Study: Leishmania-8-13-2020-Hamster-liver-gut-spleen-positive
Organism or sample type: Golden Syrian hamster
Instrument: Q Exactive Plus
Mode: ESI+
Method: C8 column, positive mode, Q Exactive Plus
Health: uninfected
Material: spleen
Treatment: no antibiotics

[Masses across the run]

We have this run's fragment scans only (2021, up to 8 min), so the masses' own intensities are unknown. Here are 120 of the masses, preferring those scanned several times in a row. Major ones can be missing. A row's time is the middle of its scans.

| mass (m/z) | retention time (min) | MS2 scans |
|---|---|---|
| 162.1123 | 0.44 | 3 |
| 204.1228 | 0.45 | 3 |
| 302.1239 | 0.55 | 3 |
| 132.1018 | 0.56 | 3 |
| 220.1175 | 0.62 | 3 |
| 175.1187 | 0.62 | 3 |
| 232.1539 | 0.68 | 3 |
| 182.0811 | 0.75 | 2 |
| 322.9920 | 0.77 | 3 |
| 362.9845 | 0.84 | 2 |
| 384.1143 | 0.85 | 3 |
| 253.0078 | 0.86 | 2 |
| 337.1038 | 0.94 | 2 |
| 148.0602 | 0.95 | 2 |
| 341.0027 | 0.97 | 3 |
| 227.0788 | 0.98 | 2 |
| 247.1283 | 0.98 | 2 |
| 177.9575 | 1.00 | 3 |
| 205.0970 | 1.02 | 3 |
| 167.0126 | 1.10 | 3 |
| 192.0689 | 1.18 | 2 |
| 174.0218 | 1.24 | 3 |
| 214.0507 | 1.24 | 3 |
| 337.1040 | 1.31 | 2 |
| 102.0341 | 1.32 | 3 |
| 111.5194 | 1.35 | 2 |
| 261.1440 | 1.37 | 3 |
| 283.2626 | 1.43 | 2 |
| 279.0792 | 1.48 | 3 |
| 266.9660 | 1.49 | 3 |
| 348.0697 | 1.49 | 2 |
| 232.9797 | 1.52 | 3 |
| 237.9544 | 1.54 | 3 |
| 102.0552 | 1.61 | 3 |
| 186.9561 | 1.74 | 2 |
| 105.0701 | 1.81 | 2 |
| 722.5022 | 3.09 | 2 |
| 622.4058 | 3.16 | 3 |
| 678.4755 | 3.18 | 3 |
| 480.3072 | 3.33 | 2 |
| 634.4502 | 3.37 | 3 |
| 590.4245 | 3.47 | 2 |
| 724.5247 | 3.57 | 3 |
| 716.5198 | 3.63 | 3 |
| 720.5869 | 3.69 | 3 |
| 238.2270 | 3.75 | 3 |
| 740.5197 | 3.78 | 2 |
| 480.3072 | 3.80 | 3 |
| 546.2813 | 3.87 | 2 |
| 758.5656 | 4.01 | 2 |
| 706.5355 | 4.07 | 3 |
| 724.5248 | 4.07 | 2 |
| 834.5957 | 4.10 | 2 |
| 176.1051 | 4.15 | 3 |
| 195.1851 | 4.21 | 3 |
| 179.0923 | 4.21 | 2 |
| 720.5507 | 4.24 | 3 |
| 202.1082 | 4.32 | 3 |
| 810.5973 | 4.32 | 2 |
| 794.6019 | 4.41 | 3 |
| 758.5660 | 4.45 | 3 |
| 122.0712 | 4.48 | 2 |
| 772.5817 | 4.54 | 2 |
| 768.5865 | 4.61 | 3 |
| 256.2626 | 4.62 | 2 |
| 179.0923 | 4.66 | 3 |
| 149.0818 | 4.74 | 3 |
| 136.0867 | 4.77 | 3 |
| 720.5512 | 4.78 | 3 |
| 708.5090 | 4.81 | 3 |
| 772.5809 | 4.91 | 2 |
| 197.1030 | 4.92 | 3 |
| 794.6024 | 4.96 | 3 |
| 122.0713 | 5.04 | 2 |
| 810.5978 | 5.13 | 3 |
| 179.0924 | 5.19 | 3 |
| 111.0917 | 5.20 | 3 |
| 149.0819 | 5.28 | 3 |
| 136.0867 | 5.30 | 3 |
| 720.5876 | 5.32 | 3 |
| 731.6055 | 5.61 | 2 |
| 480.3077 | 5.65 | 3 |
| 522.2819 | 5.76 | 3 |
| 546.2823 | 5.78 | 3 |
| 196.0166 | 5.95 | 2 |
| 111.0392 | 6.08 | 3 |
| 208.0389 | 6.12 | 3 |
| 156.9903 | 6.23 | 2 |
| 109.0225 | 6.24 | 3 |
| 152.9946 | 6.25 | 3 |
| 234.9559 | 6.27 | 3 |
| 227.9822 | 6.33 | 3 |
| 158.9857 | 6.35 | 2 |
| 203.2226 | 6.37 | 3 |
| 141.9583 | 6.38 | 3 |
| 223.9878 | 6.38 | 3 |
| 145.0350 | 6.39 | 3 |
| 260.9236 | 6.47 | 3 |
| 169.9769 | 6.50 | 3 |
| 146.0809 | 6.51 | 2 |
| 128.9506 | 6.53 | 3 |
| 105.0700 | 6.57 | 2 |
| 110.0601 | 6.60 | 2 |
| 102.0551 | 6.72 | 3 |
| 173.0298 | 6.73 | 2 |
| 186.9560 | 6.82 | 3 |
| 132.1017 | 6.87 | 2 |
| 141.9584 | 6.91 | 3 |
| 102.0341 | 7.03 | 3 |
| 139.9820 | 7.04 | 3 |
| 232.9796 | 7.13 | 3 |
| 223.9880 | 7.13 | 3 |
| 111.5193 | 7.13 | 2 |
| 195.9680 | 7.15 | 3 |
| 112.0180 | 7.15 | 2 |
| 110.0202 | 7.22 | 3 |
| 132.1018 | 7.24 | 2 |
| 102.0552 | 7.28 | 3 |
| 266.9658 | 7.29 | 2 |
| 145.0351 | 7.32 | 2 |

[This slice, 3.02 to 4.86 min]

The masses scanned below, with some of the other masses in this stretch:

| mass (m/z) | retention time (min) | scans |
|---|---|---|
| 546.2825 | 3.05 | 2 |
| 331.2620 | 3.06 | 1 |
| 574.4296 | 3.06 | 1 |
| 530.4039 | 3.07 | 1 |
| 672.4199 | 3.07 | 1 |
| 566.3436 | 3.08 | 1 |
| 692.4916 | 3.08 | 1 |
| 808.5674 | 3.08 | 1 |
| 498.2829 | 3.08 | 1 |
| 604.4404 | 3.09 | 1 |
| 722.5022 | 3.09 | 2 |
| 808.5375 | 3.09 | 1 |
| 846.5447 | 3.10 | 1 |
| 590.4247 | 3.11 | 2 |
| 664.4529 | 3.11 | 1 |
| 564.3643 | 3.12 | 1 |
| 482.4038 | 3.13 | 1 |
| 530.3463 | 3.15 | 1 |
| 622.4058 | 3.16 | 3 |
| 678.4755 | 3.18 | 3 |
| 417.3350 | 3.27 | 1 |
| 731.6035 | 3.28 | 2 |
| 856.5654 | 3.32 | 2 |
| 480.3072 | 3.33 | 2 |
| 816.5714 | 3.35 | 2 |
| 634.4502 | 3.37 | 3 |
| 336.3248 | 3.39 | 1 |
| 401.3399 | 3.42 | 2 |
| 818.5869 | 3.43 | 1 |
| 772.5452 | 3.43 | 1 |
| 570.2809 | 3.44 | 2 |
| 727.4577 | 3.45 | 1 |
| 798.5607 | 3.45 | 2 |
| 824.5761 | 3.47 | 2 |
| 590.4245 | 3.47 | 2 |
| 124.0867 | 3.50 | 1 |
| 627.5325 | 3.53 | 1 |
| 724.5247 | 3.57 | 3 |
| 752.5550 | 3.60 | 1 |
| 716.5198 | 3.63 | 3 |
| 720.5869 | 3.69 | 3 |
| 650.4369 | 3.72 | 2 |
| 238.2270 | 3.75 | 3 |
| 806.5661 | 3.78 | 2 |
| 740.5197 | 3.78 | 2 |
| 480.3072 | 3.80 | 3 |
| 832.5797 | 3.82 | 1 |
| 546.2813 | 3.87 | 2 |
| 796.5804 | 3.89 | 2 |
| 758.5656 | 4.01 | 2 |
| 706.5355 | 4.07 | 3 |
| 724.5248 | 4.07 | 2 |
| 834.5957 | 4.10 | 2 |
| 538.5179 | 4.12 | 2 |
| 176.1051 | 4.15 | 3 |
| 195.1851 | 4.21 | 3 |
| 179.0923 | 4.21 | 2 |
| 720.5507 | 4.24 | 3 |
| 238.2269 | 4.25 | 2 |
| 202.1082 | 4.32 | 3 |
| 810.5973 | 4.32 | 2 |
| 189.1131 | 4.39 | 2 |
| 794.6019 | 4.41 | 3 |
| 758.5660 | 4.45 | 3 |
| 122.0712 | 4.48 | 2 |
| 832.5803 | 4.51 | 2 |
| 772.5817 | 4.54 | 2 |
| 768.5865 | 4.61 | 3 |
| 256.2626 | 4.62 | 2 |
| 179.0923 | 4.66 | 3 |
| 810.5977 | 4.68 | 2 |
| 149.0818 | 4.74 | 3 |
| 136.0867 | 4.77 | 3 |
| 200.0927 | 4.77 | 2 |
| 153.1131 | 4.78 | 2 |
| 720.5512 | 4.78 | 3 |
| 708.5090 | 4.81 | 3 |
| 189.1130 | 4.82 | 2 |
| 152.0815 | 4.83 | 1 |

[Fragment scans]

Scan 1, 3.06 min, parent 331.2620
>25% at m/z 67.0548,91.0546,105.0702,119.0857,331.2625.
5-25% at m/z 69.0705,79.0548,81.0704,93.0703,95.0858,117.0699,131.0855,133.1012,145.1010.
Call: C22H35O2+; most likely C22H34O2 as [M+H]+. No structure assigned. Class: Fatty Acyls.
Peak formulas, by exact mass: m/z 67.0548 C5H7+; m/z 69.0705 C5H9+; m/z 79.0548 C6H7+; m/z 81.0704 C6H9+; m/z 91.0546 C7H7+; m/z 93.0703 C7H9+; m/z 95.0858 C7H11+; m/z 105.0702 C8H9+; m/z 117.0699 C9H9+; m/z 119.0857 C9H11+; m/z 131.0855 C10H11+; m/z 133.1012 C10H13+; m/z 145.1010 C11H13+; m/z 331.2625 precursor

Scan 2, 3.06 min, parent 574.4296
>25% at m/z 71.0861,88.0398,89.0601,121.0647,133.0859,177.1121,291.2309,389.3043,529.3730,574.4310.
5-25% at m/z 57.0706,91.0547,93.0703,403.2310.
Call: Best ion formula, uncertain: C31H60NO8+.
Peak formulas, by exact mass: m/z 57.0706 C4H9+; m/z 71.0861 C5H11+; m/z 91.0547 C7H7+; m/z 93.0703 C7H9+; m/z 121.0647 C8H9O+; m/z 529.3730 C29H53O8+ loss of C2H7N; m/z 574.4310 precursor

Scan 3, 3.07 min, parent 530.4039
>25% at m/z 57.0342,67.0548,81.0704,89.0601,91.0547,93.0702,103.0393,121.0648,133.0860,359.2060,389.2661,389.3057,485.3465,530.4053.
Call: C29H56NO7+; most likely C29H52O7 as [M+NH4]+. No structure assigned.
Ranked candidates for C29H52O7 [M+NH4]+: 13% CCCCCCCCCCCc1ccc(OCCOCCOCCOCCOCCOCCO)cc1 (in silico); 12% CCCCCCCCCc1ccc(OCCOCCOCCOCCOCCOCCOCC)cc1; 4% CCCCCCCCCCCC#CC#CCCOCCOCCOCCOCCOCCOCCO; 71% something else
Peak formulas, by exact mass: m/z 57.0342 C3H5O+; m/z 67.0548 C5H7+; m/z 81.0704 C6H9+; m/z 91.0547 C7H7+; m/z 93.0702 C7H9+; m/z 103.0393 C4H7O3+; m/z 121.0648 C8H9O+; m/z 359.2060 C18H31O7+; m/z 485.3465 C27H49O7+ loss of C2H7N; m/z 530.4053 precursor

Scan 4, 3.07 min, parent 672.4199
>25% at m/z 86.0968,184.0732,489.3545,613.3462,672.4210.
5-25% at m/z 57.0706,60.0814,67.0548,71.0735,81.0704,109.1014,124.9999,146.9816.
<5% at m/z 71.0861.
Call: Best ion formula, uncertain: C33H64NNaO9P+.
Peak formulas, by exact mass: m/z 57.0706 C4H9+; m/z 60.0814 C3H10N+; m/z 67.0548 C5H7+; m/z 71.0861 C5H11+; m/z 81.0704 C6H9+; m/z 86.0968 C5H12N+; m/z 109.1014 C8H13+; m/z 146.9816 C2H5NaO4P+; m/z 489.3545 C28H50NaO5+; m/z 613.3462 C30H55NaO9P+ loss of C3H9N; m/z 672.4210 precursor

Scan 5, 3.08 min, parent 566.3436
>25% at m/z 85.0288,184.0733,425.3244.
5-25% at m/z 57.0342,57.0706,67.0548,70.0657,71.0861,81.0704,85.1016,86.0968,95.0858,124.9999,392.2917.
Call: The ion is C27H53NO9P+. Class: Glycerophospholipids.
Peak formulas, by exact mass: m/z 57.0342 C3H5O+; m/z 57.0706 C4H9+; m/z 67.0548 C5H7+; m/z 70.0657 C4H8N+; m/z 71.0861 C5H11+; m/z 81.0704 C6H9+; m/z 85.0288 C4H5O2+; m/z 85.1016 C6H13+; m/z 86.0968 C5H12N+; m/z 95.0858 C7H11+; m/z 124.9999 C2H6O4P+; m/z 184.0733 C5H15NO4P+; m/z 392.2917 C20H43NO4P+

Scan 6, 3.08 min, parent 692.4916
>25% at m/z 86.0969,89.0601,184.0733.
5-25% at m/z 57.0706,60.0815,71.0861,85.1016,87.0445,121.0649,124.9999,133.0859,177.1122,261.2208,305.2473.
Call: By mass alone: 89.0601 C4H9O2+, 87.0445 C4H7O2+, 86.0969 C5H12N+, 85.1016 C6H13+, 71.0861 C5H11+, 60.0815 C3H10N+, 57.0706 C4H9+.

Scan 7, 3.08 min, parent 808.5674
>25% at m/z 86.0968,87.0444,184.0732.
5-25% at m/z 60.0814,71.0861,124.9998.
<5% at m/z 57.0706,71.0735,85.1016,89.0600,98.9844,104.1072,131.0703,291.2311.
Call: [M+H]+ of C42H82NO11P; a weak lead is CCCCCCCCCCCCCCCC(=O)OCC(COP(=O)([O-])OCC[N+](C)(C)C)OC(=O)CCCCCCCC1OOC(CCCCCCCC)O1 or something close to it. Class: Glycerophospholipids.
Ranked candidates for C42H82NO11P [M+H]+: 33% CCCCCCCCCCCCCCCC(=O)OCC(COP(=O)([O-])OCC[N+](C)(C)C)OC(=O)CCCCCCCC1OOC(CCCCCCCC)O1; 67% something else
Peak formulas, by exact mass: m/z 60.0814 C3H10N+; m/z 71.0861 C5H11+; m/z 86.0968 C5H12N+; m/z 87.0444 C4H7O2+; m/z 124.9998 C2H6O4P+; m/z 184.0732 C5H15NO4P+

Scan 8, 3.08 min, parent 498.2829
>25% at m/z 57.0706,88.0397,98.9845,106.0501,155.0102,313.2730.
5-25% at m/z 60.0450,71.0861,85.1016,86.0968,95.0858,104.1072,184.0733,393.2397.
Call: A weak lead: LPS 16:0, C22H44NO9P, [M+H]+.
Peak formulas, by exact mass: m/z 57.0706 C4H9+; m/z 60.0450 C2H6NO+; m/z 71.0861 C5H11+; m/z 85.1016 C6H13+; m/z 86.0968 C5H12N+; m/z 88.0397 C3H6NO2+; m/z 95.0858 C7H11+; m/z 98.9845 H4O4P+; m/z 104.1072 C5H14NO+; m/z 106.0501 C3H8NO3+; m/z 155.0102 C3H8O5P+; m/z 184.0733 C5H15NO4P+; m/z 313.2730 C19H37O3+; m/z 393.2397 C19H38O6P+

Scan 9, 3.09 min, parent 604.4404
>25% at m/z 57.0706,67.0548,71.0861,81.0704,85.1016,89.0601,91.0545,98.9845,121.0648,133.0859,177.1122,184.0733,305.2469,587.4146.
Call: Candidate ion formulas, none certain: C32H62NO9+, score 0.88. If C32H62NO9+: fragments: 587.4146 C32H59O9+, 305.2469 C20H33O2+, 121.0648 C8H9O+, 91.0545 C7H7+, 85.1016 C6H13+, 81.0704 C6H9+, 71.0861 C5H11+, 67.0548 C5H7+, 57.0706 C4H9+.

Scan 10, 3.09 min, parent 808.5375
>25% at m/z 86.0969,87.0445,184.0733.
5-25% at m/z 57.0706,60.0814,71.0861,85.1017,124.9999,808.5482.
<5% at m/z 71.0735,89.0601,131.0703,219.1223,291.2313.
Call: By mass alone: 87.0445 C4H7O2+, 86.0969 C5H12N+, 85.1017 C6H13+, 71.0861 C5H11+, 60.0814 C3H10N+, 57.0706 C4H9+.

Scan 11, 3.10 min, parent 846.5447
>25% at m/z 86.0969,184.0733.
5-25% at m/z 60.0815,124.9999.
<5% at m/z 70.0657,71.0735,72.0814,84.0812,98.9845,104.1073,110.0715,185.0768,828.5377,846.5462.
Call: A weak lead: PC 36:4;O4, C44H80NO12P, [M+H]+.
Peak formulas, by exact mass: m/z 60.0815 C3H10N+; m/z 86.0969 C5H12N+; m/z 104.1073 C5H14NO+; m/z 124.9999 C2H6O4P+; m/z 184.0733 C5H15NO4P+; m/z 846.5462 precursor

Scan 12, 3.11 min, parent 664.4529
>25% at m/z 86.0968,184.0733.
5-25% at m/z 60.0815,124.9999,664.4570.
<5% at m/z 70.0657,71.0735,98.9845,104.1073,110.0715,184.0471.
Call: Probably PC 26:1;O, C34H66NO9P, as [M+H]+.
Peak formulas, by exact mass: m/z 60.0815 C3H10N+; m/z 86.0968 C5H12N+; m/z 124.9999 C2H6O4P+; m/z 184.0733 C5H15NO4P+; m/z 664.4570 precursor

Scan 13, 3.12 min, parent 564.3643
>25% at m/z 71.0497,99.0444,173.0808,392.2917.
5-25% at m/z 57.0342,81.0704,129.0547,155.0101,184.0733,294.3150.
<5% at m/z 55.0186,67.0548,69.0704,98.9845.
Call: Best ion formula, uncertain: C28H55NO8P+.
Peak formulas, by exact mass: m/z 57.0342 C3H5O+; m/z 67.0548 C5H7+; m/z 69.0704 C5H9+; m/z 71.0497 C4H7O+; m/z 81.0704 C6H9+; m/z 98.9845 H4O4P+; m/z 99.0444 C5H7O2+; m/z 129.0547 C6H9O3+; m/z 155.0101 C3H8O5P+; m/z 173.0808 C8H13O4+; m/z 184.0733 C5H15NO4P+; m/z 294.3150 C20H40N+; m/z 392.2917 C20H43NO4P+

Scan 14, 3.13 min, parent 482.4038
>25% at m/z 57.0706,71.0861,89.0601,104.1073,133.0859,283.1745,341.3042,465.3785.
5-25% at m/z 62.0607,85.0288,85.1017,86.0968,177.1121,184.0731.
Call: Best ion formula, uncertain: C25H56NO7+.
Peak formulas, by exact mass: m/z 57.0706 C4H9+; m/z 71.0861 C5H11+; m/z 85.0288 C4H5O2+; m/z 85.1017 C6H13+; m/z 283.1745 C12H27O7+; m/z 465.3785 C25H53O7+ loss of NH3

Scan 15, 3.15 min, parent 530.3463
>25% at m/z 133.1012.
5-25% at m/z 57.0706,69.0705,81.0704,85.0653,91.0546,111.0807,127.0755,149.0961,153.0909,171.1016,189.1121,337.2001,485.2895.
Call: C31H48NO6+; most likely C31H44O6 as [M+NH4]+. No structure assigned. Class: Benzene and substituted derivatives.
Peak formulas, by exact mass: m/z 57.0706 C4H9+; m/z 69.0705 C5H9+; m/z 81.0704 C6H9+; m/z 85.0653 C5H9O+; m/z 91.0546 C7H7+; m/z 111.0807 C7H11O+; m/z 127.0755 C7H11O2+; m/z 133.1012 C10H13+; m/z 149.0961 C10H13O+; m/z 153.0909 C9H13O2+; m/z 171.1016 C9H15O3+; m/z 189.1121 C9H17O4+; m/z 337.2001 C19H29O5+; m/z 485.2895 C29H41O6+ loss of C2H7N

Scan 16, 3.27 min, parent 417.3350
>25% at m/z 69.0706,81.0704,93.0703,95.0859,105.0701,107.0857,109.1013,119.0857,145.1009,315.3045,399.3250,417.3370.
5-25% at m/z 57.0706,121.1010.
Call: The ion is best explained as C27H45O3+.
Peak formulas, by exact mass: m/z 57.0706 C4H9+; m/z 69.0706 C5H9+; m/z 81.0704 C6H9+; m/z 93.0703 C7H9+; m/z 95.0859 C7H11+; m/z 105.0701 C8H9+; m/z 107.0857 C8H11+; m/z 109.1013 C8H13+; m/z 119.0857 C9H11+; m/z 121.1010 C9H13+; m/z 145.1009 C11H13+; m/z 315.3045 C23H39+; m/z 399.3250 C27H43O2+ loss of H2O; m/z 417.3370 precursor

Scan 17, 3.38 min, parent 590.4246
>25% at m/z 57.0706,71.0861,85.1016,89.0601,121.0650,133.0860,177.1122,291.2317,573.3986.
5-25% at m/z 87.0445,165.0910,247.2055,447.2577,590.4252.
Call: [M+NH4]+ of C31H56O9; a weak lead is CCCCCCCCCc1ccc(OCCOCCOCCOCCOCCOCCOCCOCCO)cc1 or something close to it. Class: Phenol ethers.
Ranked candidates for C31H56O9 [M+NH4]+: 42% CCCCCCCCCc1ccc(OCCOCCOCCOCCOCCOCCOCCOCCO)cc1; 7% CCCCCCC(C)(C)c1ccc(OCCOCCOCCOCCOCCOCCOCCOCCO)cc1; 3% CCC(C)CCC(CC)c1ccc(OCCOCCOCCOCCOCCOCCOCCOCCO)cc1; 48% something else
Peak formulas, by exact mass: m/z 57.0706 C4H9+; m/z 71.0861 C5H11+; m/z 85.1016 C6H13+; m/z 87.0445 C4H7O2+; m/z 121.0650 C8H9O+; m/z 165.0910 C10H13O2+; m/z 247.2055 C17H27O+; m/z 291.2317 C19H31O2+; m/z 447.2577 C22H39O9+; m/z 573.3986 C31H57O9+ loss of NH3; m/z 590.4252 precursor

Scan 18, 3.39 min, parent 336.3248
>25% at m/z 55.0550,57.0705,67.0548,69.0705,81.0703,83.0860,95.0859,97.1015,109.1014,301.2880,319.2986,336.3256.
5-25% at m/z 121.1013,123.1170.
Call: A weak lead: FA 22:2 amide, C22H41NO, [M+H]+.
Peak formulas, by exact mass: m/z 55.0550 C4H7+; m/z 57.0705 C4H9+; m/z 67.0548 C5H7+; m/z 69.0705 C5H9+; m/z 81.0703 C6H9+; m/z 83.0860 C6H11+; m/z 95.0859 C7H11+; m/z 97.1015 C7H13+; m/z 109.1014 C8H13+; m/z 121.1013 C9H13+; m/z 123.1170 C9H15+; m/z 319.2986 C22H39O+ loss of NH3; m/z 336.3256 precursor

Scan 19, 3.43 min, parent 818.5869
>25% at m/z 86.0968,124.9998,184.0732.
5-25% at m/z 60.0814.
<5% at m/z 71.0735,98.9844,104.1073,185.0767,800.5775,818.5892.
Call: A weak lead: PC 36:2;O2, C44H84NO10P, [M+H]+.
Peak formulas, by exact mass: m/z 60.0814 C3H10N+; m/z 86.0968 C5H12N+; m/z 124.9998 C2H6O4P+; m/z 184.0732 C5H15NO4P+; m/z 818.5892 precursor

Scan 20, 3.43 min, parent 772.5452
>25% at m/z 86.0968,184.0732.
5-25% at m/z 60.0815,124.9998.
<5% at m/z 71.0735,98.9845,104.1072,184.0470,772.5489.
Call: Probably PC 34:3;O, C42H78NO9P, as [M+H]+.
Peak formulas, by exact mass: m/z 60.0815 C3H10N+; m/z 86.0968 C5H12N+; m/z 124.9998 C2H6O4P+; m/z 184.0732 C5H15NO4P+; m/z 772.5489 precursor

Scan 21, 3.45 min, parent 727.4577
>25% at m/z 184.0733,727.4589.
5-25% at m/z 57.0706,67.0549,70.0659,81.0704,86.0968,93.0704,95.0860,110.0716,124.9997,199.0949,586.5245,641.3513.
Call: By mass alone: 95.0860 C7H11+, 93.0704 C7H9+, 86.0968 C5H12N+, 81.0704 C6H9+, 70.0659 C4H8N+, 67.0549 C5H7+, 57.0706 C4H9+.

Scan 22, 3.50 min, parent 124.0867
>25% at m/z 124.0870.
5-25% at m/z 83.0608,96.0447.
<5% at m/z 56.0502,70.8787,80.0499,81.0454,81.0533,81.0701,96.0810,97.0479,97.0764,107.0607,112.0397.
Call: The ion is C6H10N3+.
Peak formulas, by exact mass: m/z 56.0502 C3H6N+ loss of C3H4N2; m/z 80.0499 C5H6N+ loss of CH4N2; m/z 81.0454 C4H5N2+ loss of C2H5N; m/z 83.0608 C4H7N2+ loss of C2H3N; m/z 97.0764 C5H9N2+ loss of HCN; m/z 107.0607 C6H7N2+ loss of NH3; m/z 124.0870 precursor

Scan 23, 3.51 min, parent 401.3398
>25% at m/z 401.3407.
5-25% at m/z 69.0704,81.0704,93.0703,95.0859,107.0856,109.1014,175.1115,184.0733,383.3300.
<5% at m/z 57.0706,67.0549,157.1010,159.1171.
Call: Neutral losses: H2O to 383.3300. By mass alone: 159.1171 C12H15+, 157.1010 C12H13+, 109.1014 C8H13+, 107.0856 C8H11+, 95.0859 C7H11+, 93.0703 C7H9+, 81.0704 C6H9+, 69.0704 C5H9+, 67.0549 C5H7+, 57.0706 C4H9+.

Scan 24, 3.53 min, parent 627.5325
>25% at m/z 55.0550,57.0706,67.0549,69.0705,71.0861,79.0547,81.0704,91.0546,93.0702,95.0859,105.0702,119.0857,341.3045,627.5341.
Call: Best ion formula, uncertain: C41H71O4+.
Peak formulas, by exact mass: m/z 55.0550 C4H7+; m/z 57.0706 C4H9+; m/z 67.0549 C5H7+; m/z 69.0705 C5H9+; m/z 71.0861 C5H11+; m/z 79.0547 C6H7+; m/z 81.0704 C6H9+; m/z 91.0546 C7H7+; m/z 93.0702 C7H9+; m/z 95.0859 C7H11+; m/z 105.0702 C8H9+; m/z 119.0857 C9H11+; m/z 341.3045 C21H41O3+; m/z 627.5341 precursor

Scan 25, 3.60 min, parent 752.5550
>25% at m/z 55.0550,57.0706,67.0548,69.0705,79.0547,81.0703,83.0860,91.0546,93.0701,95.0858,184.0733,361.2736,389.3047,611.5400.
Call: The ion is C43H79NO7P+. Class: Glycerophospholipids.
Peak formulas, by exact mass: m/z 55.0550 C4H7+; m/z 57.0706 C4H9+; m/z 67.0548 C5H7+; m/z 69.0705 C5H9+; m/z 79.0547 C6H7+; m/z 81.0703 C6H9+; m/z 83.0860 C6H11+; m/z 91.0546 C7H7+; m/z 93.0701 C7H9+; m/z 95.0858 C7H11+; m/z 184.0733 C5H15NO4P+; m/z 361.2736 C23H37O3+; m/z 389.3047 C25H41O3+; m/z 611.5400 C41H71O3+

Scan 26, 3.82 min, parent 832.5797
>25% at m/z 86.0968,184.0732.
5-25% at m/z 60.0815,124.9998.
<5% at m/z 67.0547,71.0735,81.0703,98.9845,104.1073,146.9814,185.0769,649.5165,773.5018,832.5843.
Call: [M+H]+ of PC 40:7, C48H82NO8P.
Peak formulas, by exact mass: m/z 60.0815 C3H10N+; m/z 86.0968 C5H12N+; m/z 124.9998 C2H6O4P+; m/z 184.0732 C5H15NO4P+; m/z 832.5843 precursor

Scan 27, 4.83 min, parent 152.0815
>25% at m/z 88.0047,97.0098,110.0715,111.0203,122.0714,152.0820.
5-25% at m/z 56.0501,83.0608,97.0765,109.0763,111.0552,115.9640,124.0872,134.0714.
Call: The ion is C7H10N3O+.
Peak formulas, by exact mass: m/z 56.0501 C3H6N+ loss of C4H4N2O; m/z 83.0608 C4H7N2+ loss of C3H3NO; m/z 97.0765 C5H9N2+ loss of C2HNO; m/z 109.0763 C6H9N2+ loss of HNCO; m/z 110.0715 C5H8N3+ loss of C2H2O; m/z 111.0552 C5H7N2O+ loss of C2H3N; m/z 122.0714 C6H8N3+ loss of CH2O; m/z 124.0872 C6H10N3+ loss of CO; m/z 134.0714 C7H8N3+ loss of H2O; m/z 152.0820 precursor

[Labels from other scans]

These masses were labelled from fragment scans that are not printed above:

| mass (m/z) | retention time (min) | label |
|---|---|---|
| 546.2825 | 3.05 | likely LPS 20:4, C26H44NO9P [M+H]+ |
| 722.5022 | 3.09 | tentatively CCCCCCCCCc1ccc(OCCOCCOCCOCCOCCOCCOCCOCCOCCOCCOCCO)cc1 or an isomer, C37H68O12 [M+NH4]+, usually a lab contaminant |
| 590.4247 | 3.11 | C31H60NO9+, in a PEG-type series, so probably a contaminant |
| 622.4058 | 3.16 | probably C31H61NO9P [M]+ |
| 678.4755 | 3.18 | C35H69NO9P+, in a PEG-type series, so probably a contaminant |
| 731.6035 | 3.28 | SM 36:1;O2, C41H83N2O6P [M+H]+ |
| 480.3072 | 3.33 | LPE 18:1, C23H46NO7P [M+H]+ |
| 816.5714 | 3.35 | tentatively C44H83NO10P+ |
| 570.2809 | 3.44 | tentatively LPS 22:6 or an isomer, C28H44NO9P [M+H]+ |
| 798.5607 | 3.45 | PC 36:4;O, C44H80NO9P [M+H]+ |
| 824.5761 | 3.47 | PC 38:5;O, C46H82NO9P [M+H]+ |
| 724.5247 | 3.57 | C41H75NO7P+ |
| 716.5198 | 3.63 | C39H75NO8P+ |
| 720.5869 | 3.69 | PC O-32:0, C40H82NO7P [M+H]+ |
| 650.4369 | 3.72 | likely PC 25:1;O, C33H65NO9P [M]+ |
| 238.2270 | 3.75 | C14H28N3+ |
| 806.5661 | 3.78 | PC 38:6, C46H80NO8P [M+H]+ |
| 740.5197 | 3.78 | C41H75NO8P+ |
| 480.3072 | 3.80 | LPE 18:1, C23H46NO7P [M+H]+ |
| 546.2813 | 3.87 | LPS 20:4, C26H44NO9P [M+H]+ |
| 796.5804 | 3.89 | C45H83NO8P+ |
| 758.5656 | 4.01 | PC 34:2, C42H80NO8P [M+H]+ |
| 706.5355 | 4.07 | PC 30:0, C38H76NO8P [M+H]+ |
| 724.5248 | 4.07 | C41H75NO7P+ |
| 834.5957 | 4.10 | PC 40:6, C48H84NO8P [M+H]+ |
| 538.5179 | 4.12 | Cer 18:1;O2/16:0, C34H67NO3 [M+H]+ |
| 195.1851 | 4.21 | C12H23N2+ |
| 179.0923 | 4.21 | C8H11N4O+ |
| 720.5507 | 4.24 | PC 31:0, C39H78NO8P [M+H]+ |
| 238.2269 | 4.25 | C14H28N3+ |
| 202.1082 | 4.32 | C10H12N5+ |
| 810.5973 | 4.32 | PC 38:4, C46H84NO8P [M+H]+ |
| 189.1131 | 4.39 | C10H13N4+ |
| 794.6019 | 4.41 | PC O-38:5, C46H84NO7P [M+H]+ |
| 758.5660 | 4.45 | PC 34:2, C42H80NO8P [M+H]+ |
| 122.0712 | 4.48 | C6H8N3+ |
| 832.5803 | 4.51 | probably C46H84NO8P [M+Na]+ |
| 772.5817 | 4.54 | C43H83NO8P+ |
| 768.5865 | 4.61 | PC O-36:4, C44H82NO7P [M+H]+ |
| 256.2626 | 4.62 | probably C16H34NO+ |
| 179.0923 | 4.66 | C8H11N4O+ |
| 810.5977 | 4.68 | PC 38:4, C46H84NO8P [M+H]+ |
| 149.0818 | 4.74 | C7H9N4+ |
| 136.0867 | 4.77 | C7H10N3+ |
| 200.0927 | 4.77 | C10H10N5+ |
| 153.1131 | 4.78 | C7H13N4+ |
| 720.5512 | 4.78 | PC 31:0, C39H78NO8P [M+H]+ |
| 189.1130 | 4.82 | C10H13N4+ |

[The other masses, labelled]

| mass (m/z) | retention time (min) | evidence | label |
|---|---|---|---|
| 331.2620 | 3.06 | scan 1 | probably C22H34O2 [M+H]+ |
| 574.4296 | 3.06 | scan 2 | tentatively C31H60NO8+ |
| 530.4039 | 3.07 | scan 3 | probably C29H52O7 [M+NH4]+ |
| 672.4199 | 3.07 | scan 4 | tentatively C33H64NNaO9P+ |
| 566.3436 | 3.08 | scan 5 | C27H53NO9P+ |
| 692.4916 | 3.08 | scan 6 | no label |
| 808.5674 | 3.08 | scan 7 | tentatively CCCCCCCCCCCCCCCC(=O)OCC(COP(=O)([O-])OCC[N+](C)(C)C)OC(=O)CCCCCCCC1OOC(CCCCCCCC)O1 or an isomer, C42H82NO11P [M+H]+ |
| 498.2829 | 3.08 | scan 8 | tentatively LPS 16:0, C22H44NO9P [M+H]+ |
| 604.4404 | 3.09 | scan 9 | no label |
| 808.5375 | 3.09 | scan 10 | no label |
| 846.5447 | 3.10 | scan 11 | tentatively PC 36:4;O4, C44H80NO12P [M+H]+ |
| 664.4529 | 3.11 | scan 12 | likely PC 26:1;O, C34H66NO9P [M+H]+ |
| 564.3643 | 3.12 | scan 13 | tentatively C28H55NO8P+ |
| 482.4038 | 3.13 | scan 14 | tentatively C25H56NO7+ |
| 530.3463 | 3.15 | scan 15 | probably C31H44O6 [M+NH4]+ |
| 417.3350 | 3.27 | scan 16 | C27H45O3+ |
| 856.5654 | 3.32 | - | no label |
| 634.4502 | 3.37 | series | likely an ethoxylated polymer, in a series 44.026 Da apart in neutral mass |
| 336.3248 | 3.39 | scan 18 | tentatively FA 22:2 amide, C22H41NO [M+H]+, usually a lab contaminant |
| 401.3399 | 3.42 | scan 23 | no label |
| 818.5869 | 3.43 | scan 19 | tentatively PC 36:2;O2, C44H84NO10P [M+H]+ |
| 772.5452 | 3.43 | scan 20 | likely PC 34:3;O, C42H78NO9P [M+H]+ |
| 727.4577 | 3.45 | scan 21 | no label |
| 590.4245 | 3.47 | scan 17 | tentatively CCCCCCCCCc1ccc(OCCOCCOCCOCCOCCOCCOCCOCCO)cc1 or an isomer, C31H56O9 [M+NH4]+, usually a lab contaminant |
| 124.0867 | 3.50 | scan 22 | C6H10N3+ |
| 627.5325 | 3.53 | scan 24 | tentatively C41H71O4+ |
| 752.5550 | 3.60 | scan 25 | C43H79NO7P+ |
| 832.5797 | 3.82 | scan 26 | PC 40:7, C48H82NO8P [M+H]+ |
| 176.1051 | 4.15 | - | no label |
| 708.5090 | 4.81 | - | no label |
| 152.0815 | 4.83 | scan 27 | C7H10N3O+ |